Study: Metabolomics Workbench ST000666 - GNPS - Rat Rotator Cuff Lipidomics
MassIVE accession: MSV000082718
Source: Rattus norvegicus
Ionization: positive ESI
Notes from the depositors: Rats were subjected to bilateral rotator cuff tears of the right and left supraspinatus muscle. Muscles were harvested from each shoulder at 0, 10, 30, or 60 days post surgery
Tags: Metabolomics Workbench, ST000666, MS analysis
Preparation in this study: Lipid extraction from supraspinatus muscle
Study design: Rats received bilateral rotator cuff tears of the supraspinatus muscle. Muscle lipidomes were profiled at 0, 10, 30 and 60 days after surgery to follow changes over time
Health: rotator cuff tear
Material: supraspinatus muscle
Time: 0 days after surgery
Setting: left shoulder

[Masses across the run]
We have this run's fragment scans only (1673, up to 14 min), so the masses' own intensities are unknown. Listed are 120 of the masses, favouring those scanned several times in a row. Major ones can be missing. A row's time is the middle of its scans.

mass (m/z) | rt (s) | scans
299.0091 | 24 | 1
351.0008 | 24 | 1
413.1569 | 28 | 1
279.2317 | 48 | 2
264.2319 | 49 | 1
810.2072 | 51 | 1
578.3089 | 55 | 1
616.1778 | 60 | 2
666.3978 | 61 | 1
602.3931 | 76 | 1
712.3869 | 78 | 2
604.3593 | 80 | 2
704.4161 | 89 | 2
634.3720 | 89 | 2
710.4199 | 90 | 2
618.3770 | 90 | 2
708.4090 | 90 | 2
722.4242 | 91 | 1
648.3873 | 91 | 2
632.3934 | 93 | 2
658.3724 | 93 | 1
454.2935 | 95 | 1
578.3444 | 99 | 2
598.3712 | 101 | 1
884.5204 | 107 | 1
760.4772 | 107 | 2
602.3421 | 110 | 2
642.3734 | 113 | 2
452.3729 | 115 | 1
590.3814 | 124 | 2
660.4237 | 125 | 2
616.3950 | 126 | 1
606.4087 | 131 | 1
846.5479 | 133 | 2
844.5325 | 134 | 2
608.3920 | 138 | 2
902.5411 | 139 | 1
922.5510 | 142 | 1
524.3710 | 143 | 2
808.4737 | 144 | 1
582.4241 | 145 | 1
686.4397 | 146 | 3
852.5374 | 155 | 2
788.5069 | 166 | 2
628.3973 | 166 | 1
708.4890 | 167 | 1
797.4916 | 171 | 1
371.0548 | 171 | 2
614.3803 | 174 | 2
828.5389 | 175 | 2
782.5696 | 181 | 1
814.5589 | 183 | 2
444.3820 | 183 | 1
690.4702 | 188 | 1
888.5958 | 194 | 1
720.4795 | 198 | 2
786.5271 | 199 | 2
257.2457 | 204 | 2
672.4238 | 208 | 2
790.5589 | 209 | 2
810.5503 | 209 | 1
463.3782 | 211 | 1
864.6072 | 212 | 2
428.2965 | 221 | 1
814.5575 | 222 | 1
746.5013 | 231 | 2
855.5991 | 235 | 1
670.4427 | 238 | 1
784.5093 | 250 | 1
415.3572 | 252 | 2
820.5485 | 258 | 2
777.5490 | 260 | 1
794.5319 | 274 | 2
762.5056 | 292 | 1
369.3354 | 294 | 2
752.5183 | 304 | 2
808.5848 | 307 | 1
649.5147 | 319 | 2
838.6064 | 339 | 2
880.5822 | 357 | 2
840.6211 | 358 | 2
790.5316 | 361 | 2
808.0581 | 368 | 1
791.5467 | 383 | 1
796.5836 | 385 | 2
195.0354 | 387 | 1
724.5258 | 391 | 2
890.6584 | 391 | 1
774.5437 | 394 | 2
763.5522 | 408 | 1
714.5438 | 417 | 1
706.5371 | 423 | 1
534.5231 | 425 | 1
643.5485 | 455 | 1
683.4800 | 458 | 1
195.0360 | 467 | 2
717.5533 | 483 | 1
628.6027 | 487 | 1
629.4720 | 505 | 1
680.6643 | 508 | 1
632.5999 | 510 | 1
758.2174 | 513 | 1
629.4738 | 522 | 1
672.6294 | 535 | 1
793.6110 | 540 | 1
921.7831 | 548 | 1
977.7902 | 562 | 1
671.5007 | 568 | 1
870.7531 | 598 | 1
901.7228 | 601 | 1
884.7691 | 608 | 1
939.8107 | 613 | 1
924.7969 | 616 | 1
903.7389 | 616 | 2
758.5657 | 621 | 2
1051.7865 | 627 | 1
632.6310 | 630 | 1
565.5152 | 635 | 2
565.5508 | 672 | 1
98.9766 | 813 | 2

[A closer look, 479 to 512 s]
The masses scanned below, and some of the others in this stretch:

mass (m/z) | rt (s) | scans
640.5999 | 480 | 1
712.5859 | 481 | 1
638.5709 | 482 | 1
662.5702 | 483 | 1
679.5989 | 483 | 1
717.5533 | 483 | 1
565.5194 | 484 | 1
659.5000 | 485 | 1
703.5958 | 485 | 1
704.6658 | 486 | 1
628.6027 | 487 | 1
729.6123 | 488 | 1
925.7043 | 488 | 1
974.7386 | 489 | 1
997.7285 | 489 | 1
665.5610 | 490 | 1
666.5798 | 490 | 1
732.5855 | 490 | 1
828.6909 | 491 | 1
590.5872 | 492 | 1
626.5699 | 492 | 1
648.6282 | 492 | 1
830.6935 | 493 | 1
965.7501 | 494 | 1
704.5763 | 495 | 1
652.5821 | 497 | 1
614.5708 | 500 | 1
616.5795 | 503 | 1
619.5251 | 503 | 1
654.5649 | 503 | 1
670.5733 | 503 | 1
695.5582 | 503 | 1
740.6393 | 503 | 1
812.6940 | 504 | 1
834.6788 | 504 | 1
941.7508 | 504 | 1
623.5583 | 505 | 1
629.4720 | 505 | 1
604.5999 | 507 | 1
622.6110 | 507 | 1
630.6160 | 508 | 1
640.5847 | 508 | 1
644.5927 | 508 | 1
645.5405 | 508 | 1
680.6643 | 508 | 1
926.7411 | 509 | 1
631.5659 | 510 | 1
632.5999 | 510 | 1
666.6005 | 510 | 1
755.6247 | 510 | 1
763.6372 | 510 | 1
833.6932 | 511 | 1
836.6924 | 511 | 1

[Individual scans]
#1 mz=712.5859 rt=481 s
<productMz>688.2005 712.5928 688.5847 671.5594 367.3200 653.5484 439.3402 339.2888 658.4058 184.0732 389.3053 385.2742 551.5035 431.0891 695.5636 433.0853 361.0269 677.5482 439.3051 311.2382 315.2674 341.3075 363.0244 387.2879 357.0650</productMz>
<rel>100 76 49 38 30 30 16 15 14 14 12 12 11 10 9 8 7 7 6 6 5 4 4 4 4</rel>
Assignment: The ion is best explained as C45H78NO5+.
Fragment ions:
- m/z 712.5928 C45H78NO5+ precursor
- m/z 695.5636 C45H75O5+ (NH3 lost)
- m/z 677.5482 C45H73O4+ (H2O + NH3 lost)
- m/z 671.5594 C43H75O5+ (C2H3N lost)
- m/z 653.5484 C43H73O4+ (C2H5NO lost)
- m/z 551.5035 C35H67O4+ (C10H11NO lost)
- m/z 439.3402 C26H47O5+
- m/z 389.3053 C25H41O3+
- m/z 385.2742 C25H37O3+
- m/z 367.3200 C23H43O3+
- m/z 339.2888 C21H39O3+
- m/z 315.2674 C22H35O+
- m/z 311.2382 C22H31O+

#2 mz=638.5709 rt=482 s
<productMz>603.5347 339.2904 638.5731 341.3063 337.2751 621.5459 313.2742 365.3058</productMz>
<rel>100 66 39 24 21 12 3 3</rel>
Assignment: diacylglycerol; DG 36:2; C39H72O5; [M+NH4]+.
Fragment ions:
- m/z 638.5731 C39H76NO5+ precursor
- m/z 621.5459 C39H73O5+ (NH3 lost)
- m/z 603.5347 C39H71O4+ (H2O + NH3 lost)
- m/z 341.3063 C21H41O3+
- m/z 339.2904 C21H39O3+
- m/z 337.2751 C21H37O3+

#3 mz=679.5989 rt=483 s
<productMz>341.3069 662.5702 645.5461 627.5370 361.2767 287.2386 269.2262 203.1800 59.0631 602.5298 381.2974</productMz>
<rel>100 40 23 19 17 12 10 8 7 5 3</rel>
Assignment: Tentative composition C41H79N2O5+. This ion alone may not settle the call. Estimated probability 0.76.
Fragment ions:
- m/z 662.5702 C41H76NO5+ (NH3 lost)
- m/z 361.2767 C26H35N+•
- m/z 341.3069 C21H41O3+
- m/z 287.2386 C20H31O+
- m/z 269.2262 C20H29+
- m/z 203.1800 C15H23+

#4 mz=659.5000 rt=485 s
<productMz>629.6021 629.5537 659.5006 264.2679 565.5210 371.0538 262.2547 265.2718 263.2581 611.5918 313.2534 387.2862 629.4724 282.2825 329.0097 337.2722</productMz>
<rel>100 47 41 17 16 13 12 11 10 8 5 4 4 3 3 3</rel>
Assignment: Comes out with scan 2, and the two masses fit one molecule, C39H72O5, as [M+NH4]+ there and [M+K]+ here. So this ion is probably C39H72KO5+.

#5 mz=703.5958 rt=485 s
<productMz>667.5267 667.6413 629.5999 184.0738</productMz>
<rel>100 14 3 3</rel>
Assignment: Ion formula C43H79N2O5+; adduct and structure open. This ion alone may not settle the call. Some main peaks are unassigned, so the spectrum may be mixed.

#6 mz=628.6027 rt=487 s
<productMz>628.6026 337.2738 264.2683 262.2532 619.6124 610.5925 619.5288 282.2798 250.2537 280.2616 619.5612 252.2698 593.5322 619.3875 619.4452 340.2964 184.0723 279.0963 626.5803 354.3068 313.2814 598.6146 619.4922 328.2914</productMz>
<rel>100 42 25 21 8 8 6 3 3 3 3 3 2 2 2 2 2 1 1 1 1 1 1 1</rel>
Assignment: Ion formula C42H78NO2+; adduct and structure open. A better scan would help confirm this.

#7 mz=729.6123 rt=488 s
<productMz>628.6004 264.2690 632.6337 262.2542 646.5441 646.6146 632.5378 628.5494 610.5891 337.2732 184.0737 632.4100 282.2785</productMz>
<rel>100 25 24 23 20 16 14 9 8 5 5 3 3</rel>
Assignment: Tentative composition C45H81N2O5+. This ion alone may not settle the call.

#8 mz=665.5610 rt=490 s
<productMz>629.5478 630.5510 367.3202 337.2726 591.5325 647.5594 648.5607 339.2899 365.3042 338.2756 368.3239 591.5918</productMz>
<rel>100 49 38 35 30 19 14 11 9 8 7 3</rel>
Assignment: Ranked ion formulas (unconfirmed): C41H78O4P+, score 0.24.

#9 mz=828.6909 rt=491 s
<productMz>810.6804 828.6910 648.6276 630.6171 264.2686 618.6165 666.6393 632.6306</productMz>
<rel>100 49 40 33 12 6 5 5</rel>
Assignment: Ion formula C48H94NO9+; adduct and structure open. Estimated probability 1.00. Class: Sphingolipids.
Fragment ions:
- m/z 828.6910 C48H94NO9+ precursor
- m/z 810.6804 C48H92NO8+ (H2O lost)
- m/z 666.6393 C42H84NO4+ (C6H10O5 lost)
- m/z 648.6276 C42H82NO3+ (C6H12O6 lost)
- m/z 632.6306 C42H82NO2+ (C6H12O7 lost)
- m/z 630.6171 C42H80NO2+ (C6H14O7 lost)
- m/z 618.6165 C41H80NO2+
- m/z 264.2686 C18H34N+

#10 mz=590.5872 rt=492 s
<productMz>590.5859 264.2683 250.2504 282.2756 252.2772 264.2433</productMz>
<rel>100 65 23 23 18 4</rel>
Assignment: Formula only (level 4): ion C39H76NO2+; adduct uncertain.
Fragment ions:
- m/z 590.5859 C39H76NO2+ precursor
- m/z 264.2683 C18H34N+

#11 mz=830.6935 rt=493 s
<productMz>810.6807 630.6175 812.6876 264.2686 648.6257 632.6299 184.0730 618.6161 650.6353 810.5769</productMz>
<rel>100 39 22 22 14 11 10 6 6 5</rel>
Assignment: Likely the lipid HexCer 42:1;O3 (C48H93NO9, [M+H]+). What was isolated is the M+2 isotope of that ion. Estimated probability 0.80.

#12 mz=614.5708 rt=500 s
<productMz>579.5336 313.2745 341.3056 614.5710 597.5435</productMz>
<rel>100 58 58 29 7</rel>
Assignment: diacylglycerol; DG 16:0_18:0; C37H72O5; [M+NH4]+.
Fragment ions:
- m/z 614.5710 C37H76NO5+ precursor
- m/z 597.5435 C37H73O5+ (NH3 lost)
- m/z 579.5336 C37H71O4+ (H2O + NH3 lost)
- m/z 341.3056 C21H41O3+
- m/z 313.2745 C19H37O3+

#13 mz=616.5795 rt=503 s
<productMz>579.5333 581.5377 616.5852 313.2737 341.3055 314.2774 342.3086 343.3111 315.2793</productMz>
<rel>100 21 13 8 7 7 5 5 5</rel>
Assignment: Ion formula C37H76NO5+; adduct and structure open. Estimated probability 0.93. Class: Glycerolipids. What was isolated is the M+2 isotope of that ion.

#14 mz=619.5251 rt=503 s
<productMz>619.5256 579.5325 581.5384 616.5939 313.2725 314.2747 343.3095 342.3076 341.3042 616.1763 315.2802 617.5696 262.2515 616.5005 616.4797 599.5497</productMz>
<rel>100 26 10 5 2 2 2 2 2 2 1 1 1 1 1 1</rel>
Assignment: Comes out with scan 12, and the two masses fit one molecule, C37H72O5, as [M+NH4]+ there and [M+Na]+ here. So this ion is probably C37H72NaO5+.
Fragment ions:
- m/z 619.5256 C37H72NaO5+ precursor
- m/z 341.3042 C21H41O3+
- m/z 313.2725 C19H37O3+

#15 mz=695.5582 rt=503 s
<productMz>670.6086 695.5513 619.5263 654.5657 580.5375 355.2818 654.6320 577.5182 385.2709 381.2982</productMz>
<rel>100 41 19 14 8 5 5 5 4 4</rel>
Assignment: Likely inorganic or metal-containing ion. Estimated probability 0.65.

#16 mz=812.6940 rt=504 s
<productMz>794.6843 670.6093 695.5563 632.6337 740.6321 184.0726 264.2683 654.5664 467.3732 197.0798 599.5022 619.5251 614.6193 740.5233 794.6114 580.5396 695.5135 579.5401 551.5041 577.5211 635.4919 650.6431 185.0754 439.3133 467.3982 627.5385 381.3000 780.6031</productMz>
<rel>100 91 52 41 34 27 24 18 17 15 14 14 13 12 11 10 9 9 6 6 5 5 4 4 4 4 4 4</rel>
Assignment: Likely the lipid HexCer 42:1;O2 (C48H93NO8, [M+H]+). Estimated probability 0.74.
Fragment ions:
- m/z 794.6843 C48H92NO7+ (H2O lost)
- m/z 740.6321 C48H84O5+•
- m/z 654.5664 C39H76NO6+ (C9H18O2 lost)
- m/z 650.6431 C42H84NO3+ (C6H10O5 lost)
- m/z 632.6337 C42H82NO2+ (C6H12O6 lost)
- m/z 577.5211 C37H69O4+
- m/z 551.5041 C35H67O4+
- m/z 467.3732 C28H51O5+
- m/z 264.2683 C18H34N+
- m/z 197.0798 C10H13O4+

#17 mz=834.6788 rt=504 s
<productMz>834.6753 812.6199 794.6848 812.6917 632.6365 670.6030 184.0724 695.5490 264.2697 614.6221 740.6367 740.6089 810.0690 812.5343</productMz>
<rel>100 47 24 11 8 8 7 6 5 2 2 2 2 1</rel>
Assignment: Comes out with scan 16, and together they fit one molecule, C48H93NO8, as [M+H]+ there and [M+Na]+ here. That would make the ion C48H93NNaO8+.

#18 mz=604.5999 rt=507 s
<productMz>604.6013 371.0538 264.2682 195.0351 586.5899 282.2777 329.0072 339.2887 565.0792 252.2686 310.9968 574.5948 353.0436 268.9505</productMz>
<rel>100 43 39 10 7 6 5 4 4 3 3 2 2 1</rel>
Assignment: Tentative composition C40H78NO2+. A better scan would help confirm this.

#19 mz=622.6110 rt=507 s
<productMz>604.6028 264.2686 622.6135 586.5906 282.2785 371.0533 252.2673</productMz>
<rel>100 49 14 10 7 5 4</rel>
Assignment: Cer 18:1;O2/22:0, C40H79NO3, [M+H]+; ceramide by its class-specific fragments.
Fragment ions:
- m/z 622.6135 C40H80NO3+ precursor
- m/z 604.6028 C40H78NO2+ (H2O lost)
- m/z 586.5906 C40H76NO+ (2 H2O lost)
- m/z 282.2785 C18H36NO+
- m/z 264.2686 C18H34N+
- m/z 252.2673 C17H34N+

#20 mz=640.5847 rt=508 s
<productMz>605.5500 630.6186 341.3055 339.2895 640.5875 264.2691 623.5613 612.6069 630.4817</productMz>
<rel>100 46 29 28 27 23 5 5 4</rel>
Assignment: Ion formula C39H78NO5+; adduct and structure open. Estimated probability 1.00. Class: Glycerolipids.
Fragment ions:
- m/z 640.5875 C39H78NO5+ precursor
- m/z 623.5613 C39H75O5+ (NH3 lost)
- m/z 605.5500 C39H73O4+ (H2O + NH3 lost)
- m/z 341.3055 C21H41O3+
- m/z 339.2895 C21H39O3+
- m/z 264.2691 C18H34N+

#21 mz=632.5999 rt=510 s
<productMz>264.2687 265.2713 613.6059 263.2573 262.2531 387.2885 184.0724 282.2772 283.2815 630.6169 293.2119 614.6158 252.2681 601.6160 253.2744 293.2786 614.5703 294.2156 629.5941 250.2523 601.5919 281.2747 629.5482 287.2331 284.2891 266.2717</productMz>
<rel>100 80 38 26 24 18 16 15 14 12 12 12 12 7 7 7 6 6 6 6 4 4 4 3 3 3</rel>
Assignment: Fragments are those of a ceramide. Mass fits Cer 18:1;O2/23:2, C41H77NO3, as [M+H]+.
Fragment ions:
- m/z 293.2119 C18H29O3+
- m/z 264.2687 C18H34N+
- m/z 262.2531 C18H32N+
- m/z 252.2681 C17H34N+
- m/z 250.2523 C17H32N+

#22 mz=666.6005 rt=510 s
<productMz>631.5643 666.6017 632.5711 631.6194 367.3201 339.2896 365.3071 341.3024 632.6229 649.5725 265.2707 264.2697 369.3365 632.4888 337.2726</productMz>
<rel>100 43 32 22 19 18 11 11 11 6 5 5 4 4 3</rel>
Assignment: Likely formula C41H76O5 ([M+NH4]+, ion C41H80NO5+). Estimated probability 0.96. Class: Glycerolipids.
Fragment ions:
- m/z 666.6017 C41H80NO5+ precursor
- m/z 632.5711 C41H76O4+•
- m/z 631.5643 C41H75O4+ (H2O + NH3 lost)
- m/z 369.3365 C23H45O3+
- m/z 367.3201 C23H43O3+
- m/z 339.2896 C21H39O3+
- m/z 264.2697 C18H34N+

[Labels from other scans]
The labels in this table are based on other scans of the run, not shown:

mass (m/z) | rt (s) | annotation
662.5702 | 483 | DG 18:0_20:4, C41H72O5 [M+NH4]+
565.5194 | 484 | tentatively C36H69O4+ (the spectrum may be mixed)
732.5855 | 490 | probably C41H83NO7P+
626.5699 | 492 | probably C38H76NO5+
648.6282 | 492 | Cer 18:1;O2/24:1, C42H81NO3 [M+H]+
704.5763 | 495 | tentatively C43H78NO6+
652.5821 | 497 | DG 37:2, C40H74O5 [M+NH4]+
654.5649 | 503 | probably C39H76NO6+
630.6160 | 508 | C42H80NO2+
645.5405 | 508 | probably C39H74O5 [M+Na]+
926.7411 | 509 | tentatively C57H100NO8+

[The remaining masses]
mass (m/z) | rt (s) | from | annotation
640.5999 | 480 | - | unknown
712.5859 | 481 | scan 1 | C45H78NO5+
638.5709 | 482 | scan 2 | DG 36:2, C39H72O5 [M+NH4]+
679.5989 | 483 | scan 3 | tentatively C41H79N2O5+
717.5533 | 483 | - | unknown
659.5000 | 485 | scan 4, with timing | probably [M+K]+ of the molecule that gives 638.5709 (DG 36:2)
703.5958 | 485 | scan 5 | probably C43H79N2O5+ (the spectrum may be mixed)
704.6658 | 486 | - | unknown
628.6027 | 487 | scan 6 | probably C42H78NO2+
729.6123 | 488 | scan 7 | tentatively C45H81N2O5+
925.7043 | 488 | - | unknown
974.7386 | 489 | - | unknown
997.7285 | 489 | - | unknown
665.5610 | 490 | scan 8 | unknown
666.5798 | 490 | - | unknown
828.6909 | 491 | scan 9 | C48H94NO9+
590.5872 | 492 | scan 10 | C39H76NO2+
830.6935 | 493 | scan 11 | perhaps an isotope peak of C48H94NO9+
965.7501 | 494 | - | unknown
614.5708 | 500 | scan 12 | DG 16:0_18:0, C37H72O5 [M+NH4]+
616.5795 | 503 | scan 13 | perhaps an isotope peak of C37H76NO5+
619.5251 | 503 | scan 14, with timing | probably [M+Na]+ of the molecule that gives 614.5708 (DG 16:0_18:0)
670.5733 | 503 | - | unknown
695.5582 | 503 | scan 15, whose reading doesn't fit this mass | unknown
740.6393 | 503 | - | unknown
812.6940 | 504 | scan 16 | likely HexCer 42:1;O2, C48H93NO8 [M+H]+
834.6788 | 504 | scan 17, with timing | probably [M+Na]+ of the molecule that gives 812.6940 (likely HexCer 42:1;O2)
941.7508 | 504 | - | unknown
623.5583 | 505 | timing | probably [M+H]+ of the molecule that gives 645.5405 (C39H74O5)
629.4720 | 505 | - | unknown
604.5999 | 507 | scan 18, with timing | probably [M+H-H2O]+ of the molecule that gives 622.6110 (Cer 18:1;O2/22:0)
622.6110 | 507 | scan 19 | Cer 18:1;O2/22:0, C40H79NO3 [M+H]+
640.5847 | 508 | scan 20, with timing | probably [M+NH4]+ of the molecule that gives 645.5405 (C39H74O5)
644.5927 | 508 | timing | probably [M+Na]+ of the molecule that gives 622.6110 (Cer 18:1;O2/22:0)
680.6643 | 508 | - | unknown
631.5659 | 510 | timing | probably [M+H-H2O]+ of the molecule that gives 666.6005 (C41H76O5)
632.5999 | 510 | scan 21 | Cer 18:1;O2/23:2, C41H77NO3 [M+H]+
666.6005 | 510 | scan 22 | probably C41H76O5 [M+NH4]+
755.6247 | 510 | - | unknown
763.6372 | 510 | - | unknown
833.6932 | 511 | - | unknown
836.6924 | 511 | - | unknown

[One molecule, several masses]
- At 482 s, 2 masses probably come from one molecule, DG 36:2 (C39H72O5): 638.5709 [M+NH4]+ and 659.5000 [M+K]+.
- At 500 s, 2 masses probably come from one molecule, DG 16:0_18:0 (C37H72O5): 614.5708 [M+NH4]+ and 619.5251 [M+Na]+.
- At 504 s, 2 masses probably come from one molecule, likely HexCer 42:1;O2 (C48H93NO8): 812.6940 [M+H]+ and 834.6788 [M+Na]+.
- At 507 s, 3 masses probably come from one molecule, Cer 18:1;O2/22:0 (C40H79NO3): 622.6110 [M+H]+, 644.5927 [M+Na]+ and 604.5999 [M+H-H2O]+.
- At 508 s, 3 masses probably come from one molecule, C39H74O5: 645.5405 [M+Na]+, 623.5583 [M+H]+ and 640.5847 [M+NH4]+.
- At 510 s, 2 masses probably come from one molecule, C41H76O5: 666.6005 [M+NH4]+ and 631.5659 [M+H-H2O]+.